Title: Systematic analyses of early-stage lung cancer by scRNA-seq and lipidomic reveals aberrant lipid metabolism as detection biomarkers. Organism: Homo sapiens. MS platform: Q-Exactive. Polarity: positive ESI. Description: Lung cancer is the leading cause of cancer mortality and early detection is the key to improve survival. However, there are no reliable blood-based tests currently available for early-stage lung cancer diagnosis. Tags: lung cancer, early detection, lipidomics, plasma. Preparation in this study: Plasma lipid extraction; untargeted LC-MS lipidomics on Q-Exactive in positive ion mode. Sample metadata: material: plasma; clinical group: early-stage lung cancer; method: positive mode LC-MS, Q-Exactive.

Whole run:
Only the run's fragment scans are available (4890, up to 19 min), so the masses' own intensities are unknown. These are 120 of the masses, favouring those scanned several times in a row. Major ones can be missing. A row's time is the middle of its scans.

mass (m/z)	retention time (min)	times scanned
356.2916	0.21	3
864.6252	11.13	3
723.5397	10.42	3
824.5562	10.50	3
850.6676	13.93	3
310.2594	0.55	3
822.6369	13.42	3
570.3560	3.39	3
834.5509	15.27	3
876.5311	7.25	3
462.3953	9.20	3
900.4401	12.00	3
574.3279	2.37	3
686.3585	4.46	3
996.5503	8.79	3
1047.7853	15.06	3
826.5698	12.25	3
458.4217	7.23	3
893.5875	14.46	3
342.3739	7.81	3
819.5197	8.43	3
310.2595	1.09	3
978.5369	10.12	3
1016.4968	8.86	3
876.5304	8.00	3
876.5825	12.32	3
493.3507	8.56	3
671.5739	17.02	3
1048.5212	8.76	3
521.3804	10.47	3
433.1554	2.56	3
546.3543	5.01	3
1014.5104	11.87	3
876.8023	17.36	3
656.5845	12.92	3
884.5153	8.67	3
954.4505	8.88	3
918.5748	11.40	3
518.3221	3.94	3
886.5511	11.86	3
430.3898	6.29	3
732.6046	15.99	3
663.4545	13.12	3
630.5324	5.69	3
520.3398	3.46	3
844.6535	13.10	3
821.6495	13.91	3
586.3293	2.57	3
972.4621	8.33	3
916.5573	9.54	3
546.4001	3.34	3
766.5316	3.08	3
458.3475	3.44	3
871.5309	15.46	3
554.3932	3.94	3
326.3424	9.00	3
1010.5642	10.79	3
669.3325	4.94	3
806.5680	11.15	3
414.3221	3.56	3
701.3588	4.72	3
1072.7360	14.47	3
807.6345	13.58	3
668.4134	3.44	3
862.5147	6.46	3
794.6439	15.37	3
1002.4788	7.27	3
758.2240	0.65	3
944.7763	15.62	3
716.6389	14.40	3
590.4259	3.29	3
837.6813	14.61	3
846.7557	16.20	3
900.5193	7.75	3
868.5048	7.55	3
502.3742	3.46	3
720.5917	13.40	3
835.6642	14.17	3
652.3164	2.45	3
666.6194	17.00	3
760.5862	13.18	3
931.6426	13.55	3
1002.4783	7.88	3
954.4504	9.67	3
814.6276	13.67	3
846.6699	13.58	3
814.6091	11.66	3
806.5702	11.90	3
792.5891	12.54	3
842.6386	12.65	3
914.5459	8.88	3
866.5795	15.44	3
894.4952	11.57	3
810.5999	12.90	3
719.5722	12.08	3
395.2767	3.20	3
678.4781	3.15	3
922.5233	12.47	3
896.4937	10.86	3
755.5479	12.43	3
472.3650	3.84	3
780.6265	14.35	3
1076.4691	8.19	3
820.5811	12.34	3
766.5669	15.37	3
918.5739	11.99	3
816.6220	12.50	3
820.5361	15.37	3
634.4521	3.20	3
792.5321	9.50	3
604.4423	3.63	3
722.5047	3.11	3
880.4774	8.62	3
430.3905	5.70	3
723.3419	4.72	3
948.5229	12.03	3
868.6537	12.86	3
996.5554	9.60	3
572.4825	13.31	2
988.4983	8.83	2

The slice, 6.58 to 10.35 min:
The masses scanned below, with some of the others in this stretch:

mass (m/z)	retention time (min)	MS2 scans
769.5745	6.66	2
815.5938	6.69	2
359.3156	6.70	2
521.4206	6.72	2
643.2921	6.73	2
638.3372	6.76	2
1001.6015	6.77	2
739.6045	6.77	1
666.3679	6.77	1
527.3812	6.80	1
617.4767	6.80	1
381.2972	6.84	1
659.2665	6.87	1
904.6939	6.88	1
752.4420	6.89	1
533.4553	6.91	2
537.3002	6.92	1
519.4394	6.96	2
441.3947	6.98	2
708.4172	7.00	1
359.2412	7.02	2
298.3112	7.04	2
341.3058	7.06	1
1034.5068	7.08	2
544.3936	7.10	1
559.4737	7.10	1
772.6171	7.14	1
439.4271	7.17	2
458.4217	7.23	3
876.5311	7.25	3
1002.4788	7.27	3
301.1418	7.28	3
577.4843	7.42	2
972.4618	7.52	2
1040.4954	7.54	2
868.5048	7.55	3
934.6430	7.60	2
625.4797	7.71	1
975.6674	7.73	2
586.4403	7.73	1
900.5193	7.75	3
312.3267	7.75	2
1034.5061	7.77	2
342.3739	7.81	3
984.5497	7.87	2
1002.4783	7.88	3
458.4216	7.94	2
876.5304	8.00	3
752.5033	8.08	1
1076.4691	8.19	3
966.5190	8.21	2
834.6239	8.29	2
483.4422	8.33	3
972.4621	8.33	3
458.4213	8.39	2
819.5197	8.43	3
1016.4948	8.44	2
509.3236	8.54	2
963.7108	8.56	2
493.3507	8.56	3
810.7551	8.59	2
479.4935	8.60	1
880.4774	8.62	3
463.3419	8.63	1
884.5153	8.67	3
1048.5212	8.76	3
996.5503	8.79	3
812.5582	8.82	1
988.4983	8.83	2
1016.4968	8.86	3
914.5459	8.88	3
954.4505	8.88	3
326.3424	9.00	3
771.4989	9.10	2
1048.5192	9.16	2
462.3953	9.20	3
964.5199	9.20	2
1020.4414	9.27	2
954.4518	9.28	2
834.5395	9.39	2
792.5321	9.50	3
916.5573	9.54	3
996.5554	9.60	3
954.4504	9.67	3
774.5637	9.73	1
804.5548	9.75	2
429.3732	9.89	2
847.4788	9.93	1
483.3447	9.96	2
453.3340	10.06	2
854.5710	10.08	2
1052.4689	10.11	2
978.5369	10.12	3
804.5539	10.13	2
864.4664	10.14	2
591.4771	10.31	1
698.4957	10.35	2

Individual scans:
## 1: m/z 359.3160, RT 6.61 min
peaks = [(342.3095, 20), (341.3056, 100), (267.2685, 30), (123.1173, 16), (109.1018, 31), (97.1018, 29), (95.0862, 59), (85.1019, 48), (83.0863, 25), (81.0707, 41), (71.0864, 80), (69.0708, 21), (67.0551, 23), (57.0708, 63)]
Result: MG 18:0, C21H42O4, [M+H]+ (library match).
Peak formulas, by exact mass:
  m/z 57.0708 C4H9+
  m/z 67.0551 C5H7+
  m/z 69.0708 C5H9+
  m/z 71.0864 C5H11+
  m/z 81.0707 C6H9+
  m/z 83.0863 C6H11+
  m/z 85.1019 C6H13+
  m/z 95.0862 C7H11+
  m/z 97.1018 C7H13+
  m/z 109.1018 C8H13+
  m/z 123.1173 C9H15+
  m/z 267.2685 C18H35O+ loss of C3H8O3
  m/z 341.3056 C21H41O3+ loss of H2O

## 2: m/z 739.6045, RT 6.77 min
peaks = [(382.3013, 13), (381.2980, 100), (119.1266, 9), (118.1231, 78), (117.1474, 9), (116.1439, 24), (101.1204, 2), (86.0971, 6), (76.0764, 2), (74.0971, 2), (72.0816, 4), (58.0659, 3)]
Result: Comes out with scan 1, and the two masses fit one molecule, C21H42O4, as [M+H]+ there and [2M+Na]+ here. The ion is then C42H84NaO8+.

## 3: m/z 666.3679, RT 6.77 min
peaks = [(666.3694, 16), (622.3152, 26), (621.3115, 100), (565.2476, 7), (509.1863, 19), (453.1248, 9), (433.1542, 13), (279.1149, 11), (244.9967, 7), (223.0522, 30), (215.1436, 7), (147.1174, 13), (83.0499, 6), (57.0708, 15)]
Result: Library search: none. No formula scored well. Precursor loses C2H7N to 621.3115. Low-mass fragments fit 147.1174 C11H15+, 57.0708 C4H9+.

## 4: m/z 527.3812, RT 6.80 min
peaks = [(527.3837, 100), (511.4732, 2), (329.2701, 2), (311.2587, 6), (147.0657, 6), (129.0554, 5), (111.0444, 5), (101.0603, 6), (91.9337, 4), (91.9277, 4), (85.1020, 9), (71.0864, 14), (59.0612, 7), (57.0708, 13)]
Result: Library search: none. No formula scored well. Low-mass fragments fit 85.1020 C6H13+, 71.0864 C5H11+, 59.0612 C2H7N2+, 57.0708 C4H9+.

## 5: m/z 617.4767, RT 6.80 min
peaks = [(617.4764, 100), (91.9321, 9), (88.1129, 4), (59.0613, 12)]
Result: Best ion formula, uncertain: C36H66NaO6+. A better scan would help confirm this.

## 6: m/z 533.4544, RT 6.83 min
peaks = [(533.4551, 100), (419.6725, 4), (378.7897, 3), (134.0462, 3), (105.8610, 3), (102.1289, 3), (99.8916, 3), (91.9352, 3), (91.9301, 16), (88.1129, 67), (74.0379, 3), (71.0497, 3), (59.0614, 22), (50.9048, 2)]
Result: Ion formula C32H62NaO4+; adduct and structure open. This ion alone may not settle the call. Much of the strong signal is not assigned to this ion.

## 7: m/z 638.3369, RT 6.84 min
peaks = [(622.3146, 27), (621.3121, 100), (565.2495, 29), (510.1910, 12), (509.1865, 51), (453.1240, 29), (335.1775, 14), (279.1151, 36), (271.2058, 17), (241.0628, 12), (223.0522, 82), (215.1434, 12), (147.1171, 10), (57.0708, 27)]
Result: Tentatively CC(C)(C)c1ccc(OP2OCC3(CO2)COP(=O)(Oc2ccc(C(C)(C)C)cc2C(C)(C)C)OC3)c(C(C)(C)C)c1 (C33H50O7P2, [M+NH4]+). (p = 0.55).
Peak formulas, by exact mass:
  m/z 57.0708 C4H9+
  m/z 147.1171 C11H15+
  m/z 215.1434 C15H19O+
  m/z 241.0628 C11H14O4P+
  m/z 271.2058 C19H27O+
  m/z 453.1240 C21H27O7P2+
  m/z 509.1865 C25H35O7P2+
  m/z 565.2495 C29H43O7P2+ loss of C4H11N
  m/z 621.3121 C33H51O7P2+ loss of NH3
Ranked candidates for C33H50O7P2 [M+NH4]+:
  CC(C)(C)c1ccc(OP2OCC3(CO2)COP(=O)(Oc2ccc(C(C)(C)C)cc2C(C)(C)C)OC3)c(C(C)(C)C)c1 0.55
  something else 0.45

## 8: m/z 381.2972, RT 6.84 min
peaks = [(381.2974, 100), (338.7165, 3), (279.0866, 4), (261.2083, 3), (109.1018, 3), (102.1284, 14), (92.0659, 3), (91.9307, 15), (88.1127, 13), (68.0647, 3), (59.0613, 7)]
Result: Ion formula C21H42NaO4+; adduct and structure open. This ion alone may not settle the call.

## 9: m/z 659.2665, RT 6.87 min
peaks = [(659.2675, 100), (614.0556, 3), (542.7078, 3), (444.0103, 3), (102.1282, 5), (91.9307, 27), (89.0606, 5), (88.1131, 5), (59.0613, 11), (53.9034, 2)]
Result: Best ion formula, uncertain: C33H50KO7P2+. This ion alone may not settle the call.

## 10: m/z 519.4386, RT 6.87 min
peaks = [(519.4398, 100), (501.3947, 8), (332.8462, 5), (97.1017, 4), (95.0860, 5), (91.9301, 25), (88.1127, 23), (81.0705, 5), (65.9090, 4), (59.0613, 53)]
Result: Ion formula C31H60NaO4+; adduct and structure open. This ion alone may not settle the call. Much of the strong signal is not assigned to this ion.

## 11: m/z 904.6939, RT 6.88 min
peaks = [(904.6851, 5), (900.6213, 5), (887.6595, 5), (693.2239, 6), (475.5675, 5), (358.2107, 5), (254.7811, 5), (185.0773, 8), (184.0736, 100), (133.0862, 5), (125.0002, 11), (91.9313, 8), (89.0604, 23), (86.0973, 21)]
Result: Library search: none. No formula scored well. Low-mass fragments fit 89.0604 C4H9O2+, 86.0973 C5H12N+.

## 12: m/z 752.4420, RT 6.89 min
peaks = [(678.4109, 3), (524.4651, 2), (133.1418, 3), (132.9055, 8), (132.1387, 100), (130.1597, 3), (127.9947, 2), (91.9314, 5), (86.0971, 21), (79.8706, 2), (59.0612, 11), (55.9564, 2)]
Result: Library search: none. No formula scored well. Low-mass fragments fit 132.1387 C7H18NO+, 86.0971 C5H12N+, 59.0612 C2H7N2+.

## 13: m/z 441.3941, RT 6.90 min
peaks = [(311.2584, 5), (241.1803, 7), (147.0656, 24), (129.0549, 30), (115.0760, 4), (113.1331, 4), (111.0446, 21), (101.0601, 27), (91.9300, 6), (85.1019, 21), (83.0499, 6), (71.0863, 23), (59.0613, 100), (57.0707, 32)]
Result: Likely formula C27H52O4 ([M+H]+, ion C27H53O4+). (p = 0.89).
Peak formulas, by exact mass:
  m/z 57.0707 C4H9+
  m/z 71.0863 C5H11+
  m/z 83.0499 C5H7O+
  m/z 85.1019 C6H13+
  m/z 101.0601 C5H9O2+
  m/z 111.0446 C6H7O2+
  m/z 113.1331 C8H17+
  m/z 115.0760 C6H11O2+
  m/z 129.0549 C6H9O3+
  m/z 147.0656 C6H11O4+
  m/z 241.1803 C14H25O3+
  m/z 311.2584 C19H35O3+
Ranked candidates for C27H52O4 [M+H]+:
  CCCCCCCCCCCCCOC(=O)CCCCC(=O)OCCCCCCCC (in silico) 0.14
  something else 0.86

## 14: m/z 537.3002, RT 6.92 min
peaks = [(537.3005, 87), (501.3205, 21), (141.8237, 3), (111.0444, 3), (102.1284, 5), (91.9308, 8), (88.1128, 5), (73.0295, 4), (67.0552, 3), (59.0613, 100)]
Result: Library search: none. No formula scored well. Low-mass fragments fit 88.1128 C5H14N+, 59.0613 C2H7N2+.

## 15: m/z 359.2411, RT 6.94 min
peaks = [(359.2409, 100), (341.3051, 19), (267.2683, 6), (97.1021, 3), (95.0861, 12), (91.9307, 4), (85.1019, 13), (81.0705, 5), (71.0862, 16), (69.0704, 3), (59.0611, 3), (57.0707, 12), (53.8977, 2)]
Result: Likely formula C17H36O6 ([M+Na]+, ion C17H36NaO6+). (p = 0.88). Likely class: Organooxygen compounds. This ion alone may not settle the call.
Peak formulas, by exact mass:
  m/z 57.0707 C4H9+
  m/z 69.0704 C5H9+
  m/z 71.0862 C5H11+
  m/z 81.0705 C6H9+
  m/z 85.1019 C6H13+
  m/z 95.0861 C7H11+
  m/z 97.1021 C7H13+
  m/z 359.2409 C17H36NaO6+ (precursor)

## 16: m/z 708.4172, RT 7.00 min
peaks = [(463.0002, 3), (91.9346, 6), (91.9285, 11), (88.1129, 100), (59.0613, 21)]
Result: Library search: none. No formula scored well. Low-mass fragments fit 88.1129 C5H14N+, 59.0613 C2H7N2+.

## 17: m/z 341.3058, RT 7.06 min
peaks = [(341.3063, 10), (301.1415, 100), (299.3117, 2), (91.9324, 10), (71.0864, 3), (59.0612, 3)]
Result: Best ion formula, uncertain: C21H41O3+. A better scan would help confirm this. Much of the strong signal is not assigned to this ion.

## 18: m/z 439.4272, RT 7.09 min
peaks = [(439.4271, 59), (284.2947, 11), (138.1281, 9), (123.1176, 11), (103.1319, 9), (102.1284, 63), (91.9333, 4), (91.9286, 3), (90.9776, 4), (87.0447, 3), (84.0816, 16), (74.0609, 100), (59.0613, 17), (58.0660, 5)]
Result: [M+H]+ of C27H54N2O2; a weak lead is CCCCCCCCCCCCCCCCCC(=O)NC1CC(C)(C)N(O)C(C)(C)C1 or something close to it. (p = 0.57).
Peak formulas, by exact mass:
  m/z 58.0660 C3H8N+
  m/z 59.0613 C2H7N2+
  m/z 74.0609 C3H8NO+
  m/z 84.0816 C5H10N+
  m/z 102.1284 C6H16N+
  m/z 123.1176 C9H15+
  m/z 138.1281 C9H16N+
  m/z 284.2947 C18H38NO+
  m/z 439.4271 C27H55N2O2+ (precursor)

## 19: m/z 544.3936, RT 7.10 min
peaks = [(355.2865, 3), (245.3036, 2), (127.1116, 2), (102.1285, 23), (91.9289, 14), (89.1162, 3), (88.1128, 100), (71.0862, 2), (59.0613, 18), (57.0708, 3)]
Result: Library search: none. No formula scored well. Low-mass fragments fit 102.1285 C6H16N+, 88.1128 C5H14N+, 59.0613 C2H7N2+.

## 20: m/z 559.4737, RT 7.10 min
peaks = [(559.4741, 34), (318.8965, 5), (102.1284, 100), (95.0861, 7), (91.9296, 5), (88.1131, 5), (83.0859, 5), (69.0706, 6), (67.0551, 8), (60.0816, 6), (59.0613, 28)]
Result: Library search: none. Ranked ion formulas (unconfirmed): C37H59N4+ 0.08. Low-mass fragments fit 102.1284 C6H16N+, 95.0861 C7H11+, 88.1131 C5H14N+, 69.0706 C5H9+, 67.0551 C5H7+, 60.0816 C3H10N+, 59.0613 C2H7N2+.

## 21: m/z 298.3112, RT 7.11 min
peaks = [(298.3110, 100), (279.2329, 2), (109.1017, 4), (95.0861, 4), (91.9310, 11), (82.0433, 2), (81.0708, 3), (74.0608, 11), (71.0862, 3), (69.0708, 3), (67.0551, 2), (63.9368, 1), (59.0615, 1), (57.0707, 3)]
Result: Best ion formula, uncertain: C19H40NO+. (p = 0.68).
Peak formulas, by exact mass:
  m/z 57.0707 C4H9+
  m/z 67.0551 C5H7+
  m/z 69.0708 C5H9+
  m/z 71.0862 C5H11+
  m/z 74.0608 C3H8NO+
  m/z 81.0708 C6H9+
  m/z 95.0861 C7H11+
  m/z 109.1017 C8H13+
  m/z 298.3110 C19H40NO+ (precursor)

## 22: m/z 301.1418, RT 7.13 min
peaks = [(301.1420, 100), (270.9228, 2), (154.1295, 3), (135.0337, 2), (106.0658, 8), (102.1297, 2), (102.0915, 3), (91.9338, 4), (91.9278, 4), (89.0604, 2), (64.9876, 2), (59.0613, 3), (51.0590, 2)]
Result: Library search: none. No formula scored well. Low-mass fragments fit 106.0658 C7H8N+, 89.0604 C4H9O2+, 59.0613 C2H7N2+.

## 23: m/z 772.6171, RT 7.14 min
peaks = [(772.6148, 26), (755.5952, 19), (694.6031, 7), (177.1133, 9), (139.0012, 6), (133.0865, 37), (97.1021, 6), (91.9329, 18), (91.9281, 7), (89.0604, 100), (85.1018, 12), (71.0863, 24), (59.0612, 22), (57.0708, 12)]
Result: [M+NH4]+ of C40H82O12; a weak lead is CCCCCCCCCCCCCCCCCCOCCOCCOCCOCCOCCOCCOCCOCCOCCOCCOCCO or something close to it. (p = 0.61).
Peak formulas, by exact mass:
  m/z 57.0708 C4H9+
  m/z 71.0863 C5H11+
  m/z 85.1018 C6H13+
  m/z 89.0604 C4H9O2+
  m/z 97.1021 C7H13+
  m/z 133.0865 C6H13O3+
  m/z 177.1133 C8H17O4+
  m/z 755.5952 C40H83O12+ loss of NH3
  m/z 772.6148 C40H86NO12+ (precursor)

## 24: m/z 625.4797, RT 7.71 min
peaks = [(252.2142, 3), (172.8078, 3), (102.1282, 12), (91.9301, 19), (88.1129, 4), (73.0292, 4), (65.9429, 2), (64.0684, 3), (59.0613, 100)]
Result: Best ion formula, uncertain: C35H65N2O7+. This ion alone may not settle the call. (p = 0.59).
Peak formulas, by exact mass:
  m/z 59.0613 C2H7N2+
  m/z 102.1282 C6H16N+

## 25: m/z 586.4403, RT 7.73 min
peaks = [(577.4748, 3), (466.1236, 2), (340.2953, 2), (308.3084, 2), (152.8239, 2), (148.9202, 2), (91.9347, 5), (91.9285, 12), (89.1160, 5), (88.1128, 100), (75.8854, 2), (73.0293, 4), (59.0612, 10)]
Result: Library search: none. No formula scored well. Low-mass fragments fit 88.1128 C5H14N+, 59.0612 C2H7N2+.

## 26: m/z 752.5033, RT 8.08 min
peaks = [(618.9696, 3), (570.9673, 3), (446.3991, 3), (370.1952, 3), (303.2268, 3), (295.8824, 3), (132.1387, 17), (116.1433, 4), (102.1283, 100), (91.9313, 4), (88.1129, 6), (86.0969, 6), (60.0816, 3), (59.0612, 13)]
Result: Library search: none. No formula scored well. Low-mass fragments fit 132.1387 C7H18NO+, 102.1283 C6H16N+, 88.1129 C5H14N+, 86.0969 C5H12N+, 59.0612 C2H7N2+.

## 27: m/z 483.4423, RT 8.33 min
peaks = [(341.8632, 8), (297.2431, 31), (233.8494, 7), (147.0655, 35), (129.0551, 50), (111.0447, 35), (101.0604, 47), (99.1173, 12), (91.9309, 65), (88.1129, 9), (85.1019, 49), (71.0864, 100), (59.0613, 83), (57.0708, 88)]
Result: Likely formula C30H58O4 ([M+H]+, ion C30H59O4+). A better scan would help confirm this. (p = 0.91).
Peak formulas, by exact mass:
  m/z 57.0708 C4H9+
  m/z 71.0864 C5H11+
  m/z 85.1019 C6H13+
  m/z 99.1173 C7H15+
  m/z 101.0604 C5H9O2+
  m/z 111.0447 C6H7O2+
  m/z 129.0551 C6H9O3+
  m/z 147.0655 C6H11O4+
  m/z 297.2431 C18H33O3+
Ranked candidates for C30H58O4 [M+H]+:
  bis(10-methylundecyl) hexanedioate, CC(C)CCCCCCCCCOC(=O)CCCCC(=O)OCCCCCCCCCC(C)C 0.15
  didodecyl hexanedioate, CCCCCCCCCCCCOC(=O)CCCCC(=O)OCCCCCCCCCCCC 0.14
  bis(2-ethyldecyl) hexanedioate, CCCCCCCCC(CC)COC(=O)CCCCC(=O)OCC(CC)CCCCCCCC 0.04
  bis(2-butyloctyl) hexanedioate, CCCCCCC(CCCC)COC(=O)CCCCC(=O)OCC(CCCC)CCCCCC 0.04
  something else 0.63

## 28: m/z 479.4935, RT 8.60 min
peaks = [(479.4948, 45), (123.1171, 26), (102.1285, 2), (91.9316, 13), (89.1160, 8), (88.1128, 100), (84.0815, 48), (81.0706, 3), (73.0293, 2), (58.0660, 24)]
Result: Best ion formula, uncertain: C31H63N2O+. (p = 0.80).
Peak formulas, by exact mass:
  m/z 58.0660 C3H8N+
  m/z 84.0815 C5H10N+
  m/z 88.1128 C5H14N+
  m/z 123.1171 C9H15+
  m/z 479.4948 C31H63N2O+ (precursor)

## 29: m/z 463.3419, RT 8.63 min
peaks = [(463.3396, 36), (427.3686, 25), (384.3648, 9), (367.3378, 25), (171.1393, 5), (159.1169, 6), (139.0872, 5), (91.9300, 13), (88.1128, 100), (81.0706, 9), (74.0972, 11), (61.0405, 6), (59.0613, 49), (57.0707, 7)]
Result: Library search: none. No formula scored well. Precursor loses HCl to 427.3686. Low-mass fragments fit 88.1128 C5H14N+, 81.0706 C6H9+, 74.0972 C4H12N+, 59.0613 C2H7N2+, 57.0707 C4H9+.

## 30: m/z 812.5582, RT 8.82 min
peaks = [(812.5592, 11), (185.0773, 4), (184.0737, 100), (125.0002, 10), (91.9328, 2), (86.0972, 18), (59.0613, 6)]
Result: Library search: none. No formula scored well. Low-mass fragments fit 86.0972 C5H12N+, 59.0613 C2H7N2+.

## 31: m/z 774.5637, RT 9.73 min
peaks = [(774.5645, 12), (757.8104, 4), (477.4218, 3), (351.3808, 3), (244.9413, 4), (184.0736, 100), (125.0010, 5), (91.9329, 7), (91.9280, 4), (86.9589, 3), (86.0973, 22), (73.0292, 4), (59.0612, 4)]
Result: Probably PC 34:2;O, C42H80NO9P, as [M+H]+. (p = 0.86).
Peak formulas, by exact mass:
  m/z 86.0973 C5H12N+
  m/z 125.0010 C2H6O4P+
  m/z 184.0736 C5H15NO4P+
  m/z 774.5645 C42H81NO9P+ (precursor)

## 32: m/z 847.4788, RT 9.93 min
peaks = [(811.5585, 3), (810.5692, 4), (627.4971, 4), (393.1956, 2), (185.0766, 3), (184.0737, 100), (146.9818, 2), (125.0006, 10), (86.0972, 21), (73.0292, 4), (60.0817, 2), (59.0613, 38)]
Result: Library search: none. No formula scored well. Low-mass fragments fit 86.0972 C5H12N+, 59.0613 C2H7N2+.

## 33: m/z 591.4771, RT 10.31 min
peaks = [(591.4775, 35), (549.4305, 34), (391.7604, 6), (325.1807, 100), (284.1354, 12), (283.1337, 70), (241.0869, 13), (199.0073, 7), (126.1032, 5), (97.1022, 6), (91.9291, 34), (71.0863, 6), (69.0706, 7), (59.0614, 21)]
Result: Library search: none. No formula scored well. Precursor loses C3H6 to 549.4305. Low-mass fragments fit 97.1022 C7H13+, 71.0863 C5H11+, 69.0706 C5H9+, 59.0614 C2H7N2+.

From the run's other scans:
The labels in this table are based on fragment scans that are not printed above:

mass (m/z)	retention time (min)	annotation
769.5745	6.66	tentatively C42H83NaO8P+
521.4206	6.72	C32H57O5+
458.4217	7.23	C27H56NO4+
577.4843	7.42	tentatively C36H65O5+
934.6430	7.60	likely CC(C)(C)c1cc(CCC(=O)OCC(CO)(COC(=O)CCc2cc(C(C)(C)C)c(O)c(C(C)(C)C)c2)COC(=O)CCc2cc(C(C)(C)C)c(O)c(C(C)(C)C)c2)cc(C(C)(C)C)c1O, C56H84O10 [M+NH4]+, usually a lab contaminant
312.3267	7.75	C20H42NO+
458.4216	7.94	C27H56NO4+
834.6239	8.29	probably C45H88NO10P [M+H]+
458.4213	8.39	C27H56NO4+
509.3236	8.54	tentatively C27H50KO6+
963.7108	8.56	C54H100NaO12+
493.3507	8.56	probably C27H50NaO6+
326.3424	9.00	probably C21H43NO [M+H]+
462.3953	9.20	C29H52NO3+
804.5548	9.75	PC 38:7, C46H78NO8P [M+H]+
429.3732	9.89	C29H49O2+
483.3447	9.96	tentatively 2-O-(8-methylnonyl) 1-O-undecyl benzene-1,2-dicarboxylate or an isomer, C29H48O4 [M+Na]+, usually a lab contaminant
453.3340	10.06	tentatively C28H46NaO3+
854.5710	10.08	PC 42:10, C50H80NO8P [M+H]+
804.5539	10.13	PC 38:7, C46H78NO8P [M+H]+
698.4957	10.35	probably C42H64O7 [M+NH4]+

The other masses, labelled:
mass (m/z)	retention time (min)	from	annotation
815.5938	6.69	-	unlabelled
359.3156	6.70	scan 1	putatively MG 18:0, C21H42O4 [M+H]+
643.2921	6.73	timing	probably [M+Na]+ of the molecule that gives 638.3372 (C33H50O7P2), usually a lab contaminant
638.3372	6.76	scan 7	tentatively CC(C)(C)c1ccc(OP2OCC3(CO2)COP(=O)(Oc2ccc(C(C)(C)C)cc2C(C)(C)C)OC3)c(C(C)(C)C)c1, C33H50O7P2 [M+NH4]+, usually a lab contaminant
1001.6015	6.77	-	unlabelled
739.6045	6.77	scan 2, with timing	probably [2M+Na]+ of the molecule that gives 359.3156 (putatively MG 18:0)
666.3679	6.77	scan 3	unlabelled
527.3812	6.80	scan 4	unlabelled
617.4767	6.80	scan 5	tentatively C36H66NaO6+
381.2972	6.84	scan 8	probably C21H42NaO4+
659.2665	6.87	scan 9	tentatively C33H50KO7P2+
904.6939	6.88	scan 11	unlabelled
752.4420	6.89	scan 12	unlabelled
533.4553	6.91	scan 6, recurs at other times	probably C32H62NaO4+ (the spectrum may be mixed) (perhaps background, or a peak's tail)
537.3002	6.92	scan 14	unlabelled
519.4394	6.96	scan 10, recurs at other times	probably C31H60NaO4+ (the spectrum may be mixed) (perhaps background, or a peak's tail)
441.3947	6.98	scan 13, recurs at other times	probably C27H52O4 [M+H]+ (perhaps background, or a peak's tail)
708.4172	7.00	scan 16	unlabelled
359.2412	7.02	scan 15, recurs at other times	probably C17H36O6 [M+Na]+ (perhaps background, or a peak's tail)
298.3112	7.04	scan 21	tentatively C19H40NO+
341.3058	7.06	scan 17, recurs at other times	tentatively C21H41O3+ (the spectrum may be mixed) (perhaps background, or a peak's tail)
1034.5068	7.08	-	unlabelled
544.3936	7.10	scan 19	unlabelled
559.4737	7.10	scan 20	unlabelled
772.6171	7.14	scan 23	tentatively CCCCCCCCCCCCCCCCCCOCCOCCOCCOCCOCCOCCOCCOCCOCCOCCOCCO or an isomer, C40H82O12 [M+NH4]+, usually a lab contaminant
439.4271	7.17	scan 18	tentatively CCCCCCCCCCCCCCCCCC(=O)NC1CC(C)(C)N(O)C(C)(C)C1 or an isomer, C27H54N2O2 [M+H]+, usually a lab contaminant
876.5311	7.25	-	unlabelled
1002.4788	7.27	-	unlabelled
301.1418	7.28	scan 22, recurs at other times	unlabelled (perhaps background, or a peak's tail)
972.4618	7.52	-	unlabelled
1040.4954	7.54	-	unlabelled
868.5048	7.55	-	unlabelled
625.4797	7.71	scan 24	tentatively C35H65N2O7+
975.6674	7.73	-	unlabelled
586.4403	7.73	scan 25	unlabelled
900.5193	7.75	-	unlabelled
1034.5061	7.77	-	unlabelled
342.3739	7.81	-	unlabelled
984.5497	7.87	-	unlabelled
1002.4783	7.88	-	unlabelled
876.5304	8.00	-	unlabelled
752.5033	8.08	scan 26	unlabelled
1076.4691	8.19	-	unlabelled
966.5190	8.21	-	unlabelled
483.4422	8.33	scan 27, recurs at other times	probably C30H58O4 [M+H]+ (perhaps background, or a peak's tail)
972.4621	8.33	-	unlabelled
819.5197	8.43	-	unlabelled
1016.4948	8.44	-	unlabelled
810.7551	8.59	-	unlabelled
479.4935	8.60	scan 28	tentatively C31H63N2O+
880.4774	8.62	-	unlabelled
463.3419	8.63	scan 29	unlabelled
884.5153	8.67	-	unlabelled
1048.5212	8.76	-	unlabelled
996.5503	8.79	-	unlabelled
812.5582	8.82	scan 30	unlabelled
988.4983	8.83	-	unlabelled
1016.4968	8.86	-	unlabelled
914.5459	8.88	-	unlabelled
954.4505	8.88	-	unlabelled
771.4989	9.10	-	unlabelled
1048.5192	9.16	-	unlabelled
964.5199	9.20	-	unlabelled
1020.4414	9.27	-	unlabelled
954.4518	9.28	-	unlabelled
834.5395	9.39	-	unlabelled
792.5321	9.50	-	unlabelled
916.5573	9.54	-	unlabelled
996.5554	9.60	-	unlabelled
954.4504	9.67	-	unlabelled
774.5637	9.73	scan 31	likely PC 34:2;O, C42H80NO9P [M+H]+
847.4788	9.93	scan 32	unlabelled
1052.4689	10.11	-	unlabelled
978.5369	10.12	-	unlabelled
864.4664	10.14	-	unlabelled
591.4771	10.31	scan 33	unlabelled

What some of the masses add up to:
- At 6.70 min, 2 masses probably come from one molecule, putatively MG 18:0 (C21H42O4): 359.3156 [M+H]+ and 739.6045 [2M+Na]+.
- At 6.76 min, 2 masses probably come from one molecule, tentatively CC(C)(C)c1ccc(OP2OCC3(CO2)COP(=O)(Oc2ccc(C(C)(C)C)cc2C(C)(C)C)OC3)c(C(C)(C)C)c1 (C33H50O7P2), usually a lab contaminant: 638.3372 [M+NH4]+ and 643.2921 [M+Na]+.